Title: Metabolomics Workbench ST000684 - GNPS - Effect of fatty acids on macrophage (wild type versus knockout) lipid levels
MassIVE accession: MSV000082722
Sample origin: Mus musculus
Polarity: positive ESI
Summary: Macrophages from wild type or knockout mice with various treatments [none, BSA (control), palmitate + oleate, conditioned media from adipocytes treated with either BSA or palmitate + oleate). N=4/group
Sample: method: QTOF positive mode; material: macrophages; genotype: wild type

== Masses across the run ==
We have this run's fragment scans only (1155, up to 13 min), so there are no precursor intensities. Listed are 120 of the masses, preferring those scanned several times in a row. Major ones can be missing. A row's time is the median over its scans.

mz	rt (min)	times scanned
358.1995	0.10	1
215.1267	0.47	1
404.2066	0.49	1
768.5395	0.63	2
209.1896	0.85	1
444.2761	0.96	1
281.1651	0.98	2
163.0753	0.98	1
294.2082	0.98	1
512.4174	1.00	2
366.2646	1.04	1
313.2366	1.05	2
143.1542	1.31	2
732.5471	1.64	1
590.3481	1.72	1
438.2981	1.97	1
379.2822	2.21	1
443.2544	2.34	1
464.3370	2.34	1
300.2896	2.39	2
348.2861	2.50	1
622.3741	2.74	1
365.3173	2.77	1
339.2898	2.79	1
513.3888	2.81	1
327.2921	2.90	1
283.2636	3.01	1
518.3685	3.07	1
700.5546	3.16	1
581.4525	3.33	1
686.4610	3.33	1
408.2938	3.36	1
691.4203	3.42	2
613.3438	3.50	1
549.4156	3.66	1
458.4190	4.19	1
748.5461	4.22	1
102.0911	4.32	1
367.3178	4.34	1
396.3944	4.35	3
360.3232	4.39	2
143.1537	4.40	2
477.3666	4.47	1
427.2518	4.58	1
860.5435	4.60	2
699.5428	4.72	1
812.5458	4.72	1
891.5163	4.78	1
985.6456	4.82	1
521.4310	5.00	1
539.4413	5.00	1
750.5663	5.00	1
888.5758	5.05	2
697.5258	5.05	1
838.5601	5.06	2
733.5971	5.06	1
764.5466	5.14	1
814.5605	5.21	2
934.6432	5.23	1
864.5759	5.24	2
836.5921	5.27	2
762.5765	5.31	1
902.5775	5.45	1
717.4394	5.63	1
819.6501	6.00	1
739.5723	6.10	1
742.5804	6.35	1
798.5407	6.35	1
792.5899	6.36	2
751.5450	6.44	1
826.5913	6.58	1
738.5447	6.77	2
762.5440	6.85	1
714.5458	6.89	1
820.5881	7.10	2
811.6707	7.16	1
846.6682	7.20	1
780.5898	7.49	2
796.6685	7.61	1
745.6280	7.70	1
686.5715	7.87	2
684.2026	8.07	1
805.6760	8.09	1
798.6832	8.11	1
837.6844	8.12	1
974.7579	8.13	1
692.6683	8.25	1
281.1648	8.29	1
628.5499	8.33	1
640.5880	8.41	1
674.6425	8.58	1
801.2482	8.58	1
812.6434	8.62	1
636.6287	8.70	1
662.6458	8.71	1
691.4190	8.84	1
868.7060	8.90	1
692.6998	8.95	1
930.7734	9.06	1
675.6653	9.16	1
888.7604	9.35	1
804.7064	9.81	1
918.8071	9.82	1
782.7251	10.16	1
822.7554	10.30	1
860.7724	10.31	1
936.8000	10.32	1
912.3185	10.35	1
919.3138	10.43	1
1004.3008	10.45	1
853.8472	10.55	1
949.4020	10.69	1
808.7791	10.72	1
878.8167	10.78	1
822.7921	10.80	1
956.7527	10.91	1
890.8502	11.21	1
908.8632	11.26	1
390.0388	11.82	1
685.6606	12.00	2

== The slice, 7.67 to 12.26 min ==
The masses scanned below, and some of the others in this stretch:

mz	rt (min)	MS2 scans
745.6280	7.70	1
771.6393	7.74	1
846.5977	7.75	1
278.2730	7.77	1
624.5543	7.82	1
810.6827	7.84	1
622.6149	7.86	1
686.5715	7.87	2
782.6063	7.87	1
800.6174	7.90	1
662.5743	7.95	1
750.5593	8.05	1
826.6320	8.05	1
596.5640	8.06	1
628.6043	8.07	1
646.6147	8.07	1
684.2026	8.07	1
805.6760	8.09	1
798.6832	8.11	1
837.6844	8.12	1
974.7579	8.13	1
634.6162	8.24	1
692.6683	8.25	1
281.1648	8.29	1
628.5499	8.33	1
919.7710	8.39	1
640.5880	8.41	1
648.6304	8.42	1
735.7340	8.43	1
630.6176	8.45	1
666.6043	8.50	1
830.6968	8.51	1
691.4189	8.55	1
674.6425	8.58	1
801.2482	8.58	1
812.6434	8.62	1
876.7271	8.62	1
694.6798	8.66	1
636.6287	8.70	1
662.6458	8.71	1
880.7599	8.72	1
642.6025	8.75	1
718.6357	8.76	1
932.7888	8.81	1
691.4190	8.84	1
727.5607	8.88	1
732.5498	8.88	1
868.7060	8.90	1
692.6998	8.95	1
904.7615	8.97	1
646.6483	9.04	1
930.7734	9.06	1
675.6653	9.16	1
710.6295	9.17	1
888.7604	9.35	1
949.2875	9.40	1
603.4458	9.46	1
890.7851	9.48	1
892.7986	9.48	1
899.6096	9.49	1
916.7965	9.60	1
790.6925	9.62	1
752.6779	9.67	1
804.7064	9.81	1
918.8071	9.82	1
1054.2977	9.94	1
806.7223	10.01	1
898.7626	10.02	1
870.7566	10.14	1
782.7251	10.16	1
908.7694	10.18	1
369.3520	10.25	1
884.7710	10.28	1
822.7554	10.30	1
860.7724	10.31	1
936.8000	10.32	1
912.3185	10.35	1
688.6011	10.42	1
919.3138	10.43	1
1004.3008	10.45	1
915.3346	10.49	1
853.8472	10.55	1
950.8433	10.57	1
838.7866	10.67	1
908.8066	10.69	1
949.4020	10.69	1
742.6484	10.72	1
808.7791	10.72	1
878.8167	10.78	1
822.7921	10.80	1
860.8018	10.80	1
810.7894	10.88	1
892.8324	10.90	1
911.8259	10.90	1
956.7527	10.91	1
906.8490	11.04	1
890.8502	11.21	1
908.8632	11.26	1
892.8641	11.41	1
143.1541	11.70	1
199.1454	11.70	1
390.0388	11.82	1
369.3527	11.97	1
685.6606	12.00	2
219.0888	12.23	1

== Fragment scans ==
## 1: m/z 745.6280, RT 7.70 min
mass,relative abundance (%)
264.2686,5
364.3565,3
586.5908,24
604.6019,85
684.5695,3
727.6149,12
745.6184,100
Ion C42H86N2O6P+, likely [M+H]+ of C42H85N2O6P; structure open. Confidence 0.99. Likely class: Organic phosphoric acids and derivatives.
Peak formulas, by exact mass:
  745.6184 = C42H86N2O6P+ precursor
  604.6019 = C40H78NO2+
  586.5908 = C40H76NO+
  264.2686 = C18H34N+

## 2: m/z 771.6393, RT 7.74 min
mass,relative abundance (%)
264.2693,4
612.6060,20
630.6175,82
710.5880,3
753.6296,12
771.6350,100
Ion C44H88N2O6P+, likely [M+H]+ of C44H87N2O6P; structure open. Confidence 0.97. Likely class: Organic phosphoric acids and derivatives.
Peak formulas, by exact mass:
  771.6350 = C44H88N2O6P+ precursor
  753.6296 = C44H86N2O5P+ (H2O lost)
  630.6175 = C42H80NO2+
  612.6060 = C42H78NO+
  264.2693 = C18H34N+

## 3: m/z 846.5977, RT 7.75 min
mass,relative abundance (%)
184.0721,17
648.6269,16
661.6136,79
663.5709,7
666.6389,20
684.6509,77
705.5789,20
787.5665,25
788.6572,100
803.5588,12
Tentative composition C47H86NNaO8P+. Another ion of the same compound would help confirm this.

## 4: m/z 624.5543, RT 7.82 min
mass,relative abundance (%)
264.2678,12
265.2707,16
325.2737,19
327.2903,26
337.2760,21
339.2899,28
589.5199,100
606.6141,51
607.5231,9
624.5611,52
The ion is best explained as C38H74NO5+.
Peak formulas, by exact mass:
  624.5611 = C38H74NO5+ precursor
  589.5199 = C38H69O4+ (H2O + NH3 lost)
  339.2899 = C21H39O3+
  337.2760 = C24H35N+•
  327.2903 = C20H39O3+
  325.2737 = C20H37O3+
  264.2678 = C18H34N+

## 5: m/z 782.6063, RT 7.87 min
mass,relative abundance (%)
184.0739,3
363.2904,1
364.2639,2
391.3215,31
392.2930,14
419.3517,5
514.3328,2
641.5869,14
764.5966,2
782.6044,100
The ion is C45H85NO7P+. Confidence 0.99. Likely class: Glycerophospholipids.
Peak formulas, by exact mass:
  782.6044 = C45H85NO7P+ precursor
  764.5966 = C45H83NO6P+ (H2O lost)
  641.5869 = C43H77O3+
  419.3517 = C27H47O3+
  391.3215 = C25H43O3+
  364.2639 = C25H34NO+
  363.2904 = C23H39O3+
  184.0739 = C5H15NO4P+

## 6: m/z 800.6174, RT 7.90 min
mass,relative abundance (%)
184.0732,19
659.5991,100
The ion is C45H87NO8P+. Confidence 1.00. Likely class: Glycerophospholipids.
Peak formulas, by exact mass:
  659.5991 = C43H79O4+
  184.0732 = C5H15NO4P+

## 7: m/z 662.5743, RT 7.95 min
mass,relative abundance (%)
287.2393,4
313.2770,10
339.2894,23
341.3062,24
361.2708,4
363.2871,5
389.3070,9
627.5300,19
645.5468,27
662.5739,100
The ion is C41H76NO5+. Confidence 1.00. Likely class: Glycerolipids.
Peak formulas, by exact mass:
  662.5739 = C41H76NO5+ precursor
  645.5468 = C41H73O5+ (NH3 lost)
  363.2871 = C23H39O3+
  341.3062 = C21H41O3+
  339.2894 = C21H39O3+
  313.2770 = C22H35N+•

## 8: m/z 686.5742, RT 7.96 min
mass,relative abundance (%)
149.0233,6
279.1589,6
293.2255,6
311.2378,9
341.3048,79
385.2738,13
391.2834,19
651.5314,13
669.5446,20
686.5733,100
[M+NH4]+ of DG 18:0_22:6, C43H72O5 (rule-based lipid annotation). Chain lengths come from the fragments; sn-positions and double-bond positions are open.
Peak formulas, by exact mass:
  686.5733 = C43H76NO5+ precursor
  669.5446 = C43H73O5+ (NH3 lost)
  651.5314 = C43H71O4+ (H2O + NH3 lost)
  391.2834 = C24H39O4+
  385.2738 = C25H37O3+
  341.3048 = C21H41O3+
  311.2378 = C22H31O+
  293.2255 = C22H29+
  279.1589 = C16H23O4+
  149.0233 = C8H5O3+

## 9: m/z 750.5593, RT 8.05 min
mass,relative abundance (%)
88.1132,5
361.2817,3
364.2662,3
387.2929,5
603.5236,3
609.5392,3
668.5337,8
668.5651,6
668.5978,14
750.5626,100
Losses from the precursor: C2H8NO4P to 609.5392. Formula: undetermined. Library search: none.

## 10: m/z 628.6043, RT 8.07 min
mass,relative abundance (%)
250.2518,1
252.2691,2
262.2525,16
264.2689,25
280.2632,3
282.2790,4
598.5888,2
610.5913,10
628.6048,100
The ion is C42H78NO2+. Confidence 0.99. Likely class: Sphingolipids.
Peak formulas, by exact mass:
  628.6048 = C42H78NO2+ precursor
  610.5913 = C42H76NO+ (H2O lost)
  598.5888 = C41H76NO+ (CH2O lost)
  282.2790 = C18H36NO+
  280.2632 = C18H34NO+
  264.2689 = C18H34N+
  262.2525 = C18H32N+
  252.2691 = C17H34N+
  250.2518 = C17H32N+

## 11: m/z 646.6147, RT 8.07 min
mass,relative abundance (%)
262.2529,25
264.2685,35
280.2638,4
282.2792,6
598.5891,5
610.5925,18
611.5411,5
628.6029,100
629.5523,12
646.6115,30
Level 3: Cer 42:3;O2 | C42H79NO3 | [M+H]+.
Peak formulas, by exact mass:
  646.6115 = C42H80NO3+ precursor
  628.6029 = C42H78NO2+ (H2O lost)
  610.5925 = C42H76NO+ (2 H2O lost)
  598.5891 = C41H76NO+ (CH4O2 lost)
  282.2792 = C18H36NO+
  280.2638 = C18H34NO+
  264.2685 = C18H34N+
  262.2529 = C18H32N+

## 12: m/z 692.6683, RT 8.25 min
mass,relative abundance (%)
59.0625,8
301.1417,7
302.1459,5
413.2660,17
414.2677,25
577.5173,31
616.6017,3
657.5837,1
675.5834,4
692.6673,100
Tentative composition C43H86N3O3+. Another ion of the same compound would help confirm this.

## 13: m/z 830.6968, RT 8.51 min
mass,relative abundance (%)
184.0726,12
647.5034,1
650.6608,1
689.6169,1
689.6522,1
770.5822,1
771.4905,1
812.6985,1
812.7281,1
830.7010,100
[M+H]+ of PC O-40:1, C48H96NO7P (rule-based lipid annotation).
Peak formulas, by exact mass:
  830.7010 = C48H97NO7P+ precursor
  650.6608 = C46H84N+
  647.5034 = C36H72O7P+
  184.0726 = C5H15NO4P+

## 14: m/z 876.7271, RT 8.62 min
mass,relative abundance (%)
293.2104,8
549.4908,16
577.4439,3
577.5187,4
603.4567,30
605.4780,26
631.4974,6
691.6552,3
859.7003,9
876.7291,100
The ion is C53H98NO8+.

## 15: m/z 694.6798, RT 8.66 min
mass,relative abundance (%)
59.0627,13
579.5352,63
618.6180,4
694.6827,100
Likely inorganic or metal-containing ion. Confidence 0.80.

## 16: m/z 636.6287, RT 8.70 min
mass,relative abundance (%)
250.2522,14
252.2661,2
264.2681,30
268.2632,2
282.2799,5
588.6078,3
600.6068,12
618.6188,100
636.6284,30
Tentatively the lipid Cer 41:1;O2 (C41H81NO3, [M+H]+). Confidence 0.55.
Peak formulas, by exact mass:
  636.6284 = C41H82NO3+ precursor
  618.6188 = C41H80NO2+ (H2O lost)
  600.6068 = C41H78NO+ (2 H2O lost)
  282.2799 = C18H36NO+
  264.2681 = C18H34N+
  250.2522 = C17H32N+

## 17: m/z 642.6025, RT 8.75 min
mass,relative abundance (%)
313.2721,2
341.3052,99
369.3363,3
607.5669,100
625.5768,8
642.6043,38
Lipid: DG 18:0_18:0 (C39H76O5, [M+NH4]+).
Peak formulas, by exact mass:
  642.6043 = C39H80NO5+ precursor
  625.5768 = C39H77O5+ (NH3 lost)
  607.5669 = C39H75O4+ (H2O + NH3 lost)
  341.3052 = C21H41O3+

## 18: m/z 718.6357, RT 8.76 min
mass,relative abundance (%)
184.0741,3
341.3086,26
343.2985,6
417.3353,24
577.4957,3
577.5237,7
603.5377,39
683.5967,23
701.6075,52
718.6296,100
The ion is C45H84NO5+. Confidence 0.99. Likely class: Glycerolipids.
Peak formulas, by exact mass:
  718.6296 = C45H84NO5+ precursor
  701.6075 = C45H81O5+ (NH3 lost)
  683.5967 = C45H79O4+ (H2O + NH3 lost)
  603.5377 = C42H69NO+•
  417.3353 = C27H45O3+
  343.2985 = C24H39O+
  341.3086 = C24H39N+•

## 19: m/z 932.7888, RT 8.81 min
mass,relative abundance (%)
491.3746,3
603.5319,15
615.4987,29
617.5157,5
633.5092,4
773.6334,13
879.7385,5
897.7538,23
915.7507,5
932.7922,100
Tentative composition C57H106NO8+.
Peak formulas, by exact mass:
  932.7922 = C57H106NO8+ precursor
  897.7538 = C57H101O7+ (H2O + NH3 lost)
  879.7385 = C57H99O6+ (2 H2O + NH3 lost)
  633.5092 = C39H69O6+
  617.5157 = C39H69O5+
  615.4987 = C39H67O5+
  603.5319 = C39H71O4+
  491.3746 = C30H51O5+

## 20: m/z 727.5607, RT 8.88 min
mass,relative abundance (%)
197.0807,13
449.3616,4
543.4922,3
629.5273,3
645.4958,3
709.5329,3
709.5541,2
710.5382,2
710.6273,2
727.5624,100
Formula candidates: C44H75N2O6+, score 0.35. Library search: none.

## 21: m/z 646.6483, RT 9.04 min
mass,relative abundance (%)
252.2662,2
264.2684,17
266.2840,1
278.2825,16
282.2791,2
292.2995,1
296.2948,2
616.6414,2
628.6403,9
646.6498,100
The ion is C43H84NO2+. Confidence 0.99.
Peak formulas, by exact mass:
  646.6498 = C43H84NO2+ precursor
  628.6403 = C43H82NO+ (H2O lost)
  616.6414 = C42H82NO+ (CH2O lost)
  296.2948 = C19H38NO+
  292.2995 = C20H38N+
  282.2791 = C18H36NO+
  278.2825 = C19H36N+
  266.2840 = C18H36N+
  264.2684 = C18H34N+

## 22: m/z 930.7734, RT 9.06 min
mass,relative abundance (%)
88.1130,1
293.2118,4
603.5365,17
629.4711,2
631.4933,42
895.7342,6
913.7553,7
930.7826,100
[M+NH4]+ of TG 54:5;O2, C57H100O8; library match, given at the level the spectrum supports.
Peak formulas, by exact mass:
  930.7826 = C57H104NO8+ precursor
  631.4933 = C39H67O6+
  603.5365 = C39H71O4+
  293.2118 = C18H29O3+

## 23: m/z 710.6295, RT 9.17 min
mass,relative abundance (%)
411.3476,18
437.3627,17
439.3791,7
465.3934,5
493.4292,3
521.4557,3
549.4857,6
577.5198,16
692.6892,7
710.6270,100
triacylglycerol; TG 40:1; C43H80O6; [M+NH4]+.
Peak formulas, by exact mass:
  710.6270 = C43H84NO6+ precursor
  577.5198 = C37H69O4+
  549.4857 = C35H65O4+
  521.4557 = C33H61O4+
  465.3934 = C29H53O4+
  439.3791 = C27H51O4+
  437.3627 = C27H49O4+
  411.3476 = C25H47O4+

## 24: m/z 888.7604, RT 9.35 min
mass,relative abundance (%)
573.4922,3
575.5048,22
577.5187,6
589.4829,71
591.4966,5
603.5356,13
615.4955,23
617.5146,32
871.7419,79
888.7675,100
Ion C55H102NO7+, likely [M+NH4]+ of C55H98O7; structure open. Confidence 0.98. Likely class: Glycerolipids.
Peak formulas, by exact mass:
  888.7675 = C55H102NO7+ precursor
  871.7419 = C55H99O7+ (NH3 lost)
  617.5146 = C39H69O5+
  615.4955 = C39H67O5+
  603.5356 = C39H71O4+
  591.4966 = C37H67O5+
  589.4829 = C37H65O5+
  577.5187 = C37H69O4+
  575.5048 = C37H67O4+

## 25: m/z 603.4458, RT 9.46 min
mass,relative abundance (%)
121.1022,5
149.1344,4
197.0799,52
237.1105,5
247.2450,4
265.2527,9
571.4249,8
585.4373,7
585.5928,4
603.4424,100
Formula: undetermined. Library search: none.

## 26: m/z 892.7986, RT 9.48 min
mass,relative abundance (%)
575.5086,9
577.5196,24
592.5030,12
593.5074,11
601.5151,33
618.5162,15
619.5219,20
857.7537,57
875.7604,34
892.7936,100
The ion is C55H106NO7+.

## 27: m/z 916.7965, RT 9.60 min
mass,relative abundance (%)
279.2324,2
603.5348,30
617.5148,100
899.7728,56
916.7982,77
Ion C57H106NO7+, likely [M+NH4]+ of C57H102O7; structure open. Confidence 0.95. Likely class: Glycerolipids.
Peak formulas, by exact mass:
  916.7982 = C57H106NO7+ precursor
  899.7728 = C57H103O7+ (NH3 lost)
  617.5148 = C39H69O5+
  603.5348 = C39H71O4+

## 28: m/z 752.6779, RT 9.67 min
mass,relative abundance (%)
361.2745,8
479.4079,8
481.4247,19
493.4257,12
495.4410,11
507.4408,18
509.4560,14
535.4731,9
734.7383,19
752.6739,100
The ion is C46H90NO6+. Confidence 1.00. Likely class: Glycerolipids.
Peak formulas, by exact mass:
  752.6739 = C46H90NO6+ precursor
  535.4731 = C34H63O4+
  509.4560 = C32H61O4+
  507.4408 = C32H59O4+
  495.4410 = C31H59O4+
  493.4257 = C31H57O4+
  481.4247 = C30H57O4+
  479.4079 = C30H55O4+
  361.2745 = C23H37O3+

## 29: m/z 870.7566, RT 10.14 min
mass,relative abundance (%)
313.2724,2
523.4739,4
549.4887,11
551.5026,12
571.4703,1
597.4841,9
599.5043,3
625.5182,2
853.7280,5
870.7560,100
The ion is C55H100NO6+. Confidence 0.99.
Peak formulas, by exact mass:
  870.7560 = C55H100NO6+ precursor
  853.7280 = C55H97O6+ (NH3 lost)
  625.5182 = C41H69O4+
  599.5043 = C39H67O4+
  597.4841 = C39H65O4+
  571.4703 = C37H63O4+
  551.5026 = C35H67O4+
  549.4887 = C35H65O4+
  313.2724 = C19H37O3+

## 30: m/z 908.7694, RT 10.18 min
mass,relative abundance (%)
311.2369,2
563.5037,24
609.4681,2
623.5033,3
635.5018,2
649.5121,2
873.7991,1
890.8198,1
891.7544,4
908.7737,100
[M+NH4]+ of TG 55:7, C58H98O6 (rule-based lipid annotation).
Peak formulas, by exact mass:
  908.7737 = C58H102NO6+ precursor
  635.5018 = C42H67O4+
  623.5033 = C41H67O4+
  563.5037 = C36H67O4+
  311.2369 = C22H31O+

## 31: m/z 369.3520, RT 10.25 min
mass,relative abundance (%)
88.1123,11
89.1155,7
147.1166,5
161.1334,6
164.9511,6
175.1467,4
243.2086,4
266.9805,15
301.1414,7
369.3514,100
Tentative composition C27H45+. The call may need more than this one scan.

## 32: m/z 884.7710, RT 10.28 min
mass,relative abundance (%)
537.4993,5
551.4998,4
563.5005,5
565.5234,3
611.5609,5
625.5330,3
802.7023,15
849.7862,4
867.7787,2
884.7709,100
The ion is C56H102NO6+. Confidence 0.94.
Peak formulas, by exact mass:
  884.7709 = C56H102NO6+ precursor
  611.5609 = C38H75O5+
  565.5234 = C39H67NO+•
  563.5005 = C36H67O4+

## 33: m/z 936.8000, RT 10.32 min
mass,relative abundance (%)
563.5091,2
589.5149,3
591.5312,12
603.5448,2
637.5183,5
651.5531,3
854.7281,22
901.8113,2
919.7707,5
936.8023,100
[M+NH4]+ of TG 57:7, C60H102O6 (rule-based lipid annotation). Only the total of carbons and double bonds is known.
Peak formulas, by exact mass:
  936.8023 = C60H106NO6+ precursor
  919.7707 = C60H103O6+ (NH3 lost)
  651.5531 = C40H75O6+
  637.5183 = C42H69O4+
  591.5312 = C38H71O4+

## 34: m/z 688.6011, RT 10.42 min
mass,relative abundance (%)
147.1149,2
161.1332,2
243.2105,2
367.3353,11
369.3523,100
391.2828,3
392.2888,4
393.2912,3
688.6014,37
CE 20:5, C47H74O2, [M+NH4]+; cholesteryl ester by its class-specific fragments.
Peak formulas, by exact mass:
  688.6014 = C47H78NO2+ precursor
  369.3523 = C27H45+
  367.3353 = C27H43+

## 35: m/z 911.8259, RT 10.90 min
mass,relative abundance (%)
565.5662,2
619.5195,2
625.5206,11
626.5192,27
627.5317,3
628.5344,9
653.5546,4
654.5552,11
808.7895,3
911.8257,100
Tentative composition C59H108NO5+. What was isolated is the M+1 isotope of that ion.

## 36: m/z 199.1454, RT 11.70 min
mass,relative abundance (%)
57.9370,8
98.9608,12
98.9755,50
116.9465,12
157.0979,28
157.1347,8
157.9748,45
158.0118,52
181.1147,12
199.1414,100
Losses from the precursor: C2H2O to 157.1347, C3H6 to 157.0979. Formula: undetermined. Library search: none.

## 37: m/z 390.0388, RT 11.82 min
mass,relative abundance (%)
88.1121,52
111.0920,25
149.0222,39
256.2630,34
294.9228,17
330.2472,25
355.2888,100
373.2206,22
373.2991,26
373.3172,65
Small ions: 111.0920 C6H11N2+, 88.1121 C5H14N+. Formula: undetermined. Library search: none.

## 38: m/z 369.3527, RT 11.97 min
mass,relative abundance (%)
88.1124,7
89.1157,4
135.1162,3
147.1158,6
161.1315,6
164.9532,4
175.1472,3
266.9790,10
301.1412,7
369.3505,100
The ion is C27H45+.

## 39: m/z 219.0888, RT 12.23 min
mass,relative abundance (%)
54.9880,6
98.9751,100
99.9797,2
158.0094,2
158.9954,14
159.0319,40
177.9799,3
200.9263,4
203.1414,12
Likely metal adduct ion. Confidence 0.71.

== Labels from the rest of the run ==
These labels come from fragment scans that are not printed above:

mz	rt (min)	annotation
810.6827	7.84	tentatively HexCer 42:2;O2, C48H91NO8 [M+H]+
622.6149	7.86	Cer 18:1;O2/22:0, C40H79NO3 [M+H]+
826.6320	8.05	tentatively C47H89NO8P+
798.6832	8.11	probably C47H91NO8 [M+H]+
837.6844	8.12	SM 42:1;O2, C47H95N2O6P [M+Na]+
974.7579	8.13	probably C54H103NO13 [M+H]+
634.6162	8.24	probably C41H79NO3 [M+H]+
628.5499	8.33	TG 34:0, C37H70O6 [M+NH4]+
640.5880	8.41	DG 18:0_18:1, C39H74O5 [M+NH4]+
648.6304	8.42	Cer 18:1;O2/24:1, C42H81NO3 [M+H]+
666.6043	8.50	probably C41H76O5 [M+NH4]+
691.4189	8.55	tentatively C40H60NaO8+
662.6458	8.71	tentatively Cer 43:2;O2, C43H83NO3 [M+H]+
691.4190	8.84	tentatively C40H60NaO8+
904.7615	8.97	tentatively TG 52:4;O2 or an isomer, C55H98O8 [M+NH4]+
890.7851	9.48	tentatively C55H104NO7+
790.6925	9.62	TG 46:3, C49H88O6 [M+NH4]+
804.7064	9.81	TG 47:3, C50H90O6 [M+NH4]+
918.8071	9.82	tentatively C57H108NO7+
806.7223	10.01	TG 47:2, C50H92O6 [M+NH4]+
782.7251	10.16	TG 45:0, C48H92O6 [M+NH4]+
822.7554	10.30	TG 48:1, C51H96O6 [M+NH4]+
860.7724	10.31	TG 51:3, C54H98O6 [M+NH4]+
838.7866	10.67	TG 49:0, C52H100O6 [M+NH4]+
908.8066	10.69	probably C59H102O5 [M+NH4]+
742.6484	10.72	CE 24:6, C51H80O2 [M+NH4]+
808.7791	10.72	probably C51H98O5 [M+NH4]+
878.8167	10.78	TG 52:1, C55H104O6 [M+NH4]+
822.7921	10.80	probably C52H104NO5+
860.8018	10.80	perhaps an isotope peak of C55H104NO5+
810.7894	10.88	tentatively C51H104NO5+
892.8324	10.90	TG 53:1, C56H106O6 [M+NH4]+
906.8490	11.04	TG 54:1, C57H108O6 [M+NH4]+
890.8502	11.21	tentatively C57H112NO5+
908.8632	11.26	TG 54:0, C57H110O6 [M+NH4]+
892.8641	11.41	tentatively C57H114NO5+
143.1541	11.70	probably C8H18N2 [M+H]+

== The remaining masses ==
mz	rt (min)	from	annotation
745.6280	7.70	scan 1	probably C42H85N2O6P [M+H]+
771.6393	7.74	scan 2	probably C44H87N2O6P [M+H]+
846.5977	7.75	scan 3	tentatively C47H86NNaO8P+
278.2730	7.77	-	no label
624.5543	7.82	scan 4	C38H74NO5+
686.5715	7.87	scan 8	DG 18:0_22:6, C43H72O5 [M+NH4]+
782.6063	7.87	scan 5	C45H85NO7P+
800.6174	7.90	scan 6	C45H87NO8P+
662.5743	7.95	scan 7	C41H76NO5+
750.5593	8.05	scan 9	no label
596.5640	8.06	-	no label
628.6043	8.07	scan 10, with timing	probably [M+H-H2O]+ of the molecule that gives 646.6147 (Cer 42:3;O2)
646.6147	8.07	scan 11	Cer 42:3;O2, C42H79NO3 [M+H]+
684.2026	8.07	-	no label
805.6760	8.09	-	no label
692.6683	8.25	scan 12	tentatively C43H86N3O3+
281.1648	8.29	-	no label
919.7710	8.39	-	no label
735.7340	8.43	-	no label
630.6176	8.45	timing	probably [M+H-H2O]+ of the molecule that gives 648.6304 (Cer 18:1;O2/24:1)
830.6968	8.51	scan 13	PC O-40:1, C48H96NO7P [M+H]+
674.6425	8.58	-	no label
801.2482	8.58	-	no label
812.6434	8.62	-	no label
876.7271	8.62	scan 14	probably C53H98NO8+
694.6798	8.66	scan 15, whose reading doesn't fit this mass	no label
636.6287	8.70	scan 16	tentatively Cer 41:1;O2, C41H81NO3 [M+H]+
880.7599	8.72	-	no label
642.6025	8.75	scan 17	DG 18:0_18:0, C39H76O5 [M+NH4]+
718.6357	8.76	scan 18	C45H84NO5+
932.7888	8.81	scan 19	tentatively C57H106NO8+
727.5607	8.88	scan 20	no label
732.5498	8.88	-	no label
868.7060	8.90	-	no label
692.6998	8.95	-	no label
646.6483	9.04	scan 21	C43H84NO2+
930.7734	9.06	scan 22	putatively TG 54:5;O2, C57H100O8 [M+NH4]+
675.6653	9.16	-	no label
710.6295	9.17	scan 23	TG 40:1, C43H80O6 [M+NH4]+
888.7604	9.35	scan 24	probably C55H98O7 [M+NH4]+
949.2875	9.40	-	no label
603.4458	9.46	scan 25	no label
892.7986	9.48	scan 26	probably C55H106NO7+
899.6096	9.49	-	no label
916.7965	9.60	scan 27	probably C57H102O7 [M+NH4]+
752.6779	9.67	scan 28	C46H90NO6+
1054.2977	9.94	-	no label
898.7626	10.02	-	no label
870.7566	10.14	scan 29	C55H100NO6+
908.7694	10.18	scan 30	TG 55:7, C58H98O6 [M+NH4]+
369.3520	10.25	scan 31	tentatively C27H45+
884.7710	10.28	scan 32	C56H102NO6+
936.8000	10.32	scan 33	TG 57:7, C60H102O6 [M+NH4]+
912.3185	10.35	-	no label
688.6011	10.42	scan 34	CE 20:5, C47H74O2 [M+NH4]+
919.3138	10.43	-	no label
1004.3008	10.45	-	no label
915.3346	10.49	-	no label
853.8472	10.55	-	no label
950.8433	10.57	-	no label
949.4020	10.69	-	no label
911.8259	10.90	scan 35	perhaps an isotope peak of C59H108NO5+
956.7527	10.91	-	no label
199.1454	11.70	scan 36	no label
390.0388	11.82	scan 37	no label
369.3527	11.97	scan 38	probably C27H45+
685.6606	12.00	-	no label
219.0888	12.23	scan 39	probably a metal adduct ion

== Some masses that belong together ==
- At 8.07 min, 2 masses probably come from one molecule, Cer 42:3;O2 (C42H79NO3): 646.6147 [M+H]+ and 628.6043 [M+H-H2O]+.
- At 8.42 min, 2 masses probably come from one molecule, Cer 18:1;O2/24:1 (C42H81NO3): 648.6304 [M+H]+ and 630.6176 [M+H-H2O]+.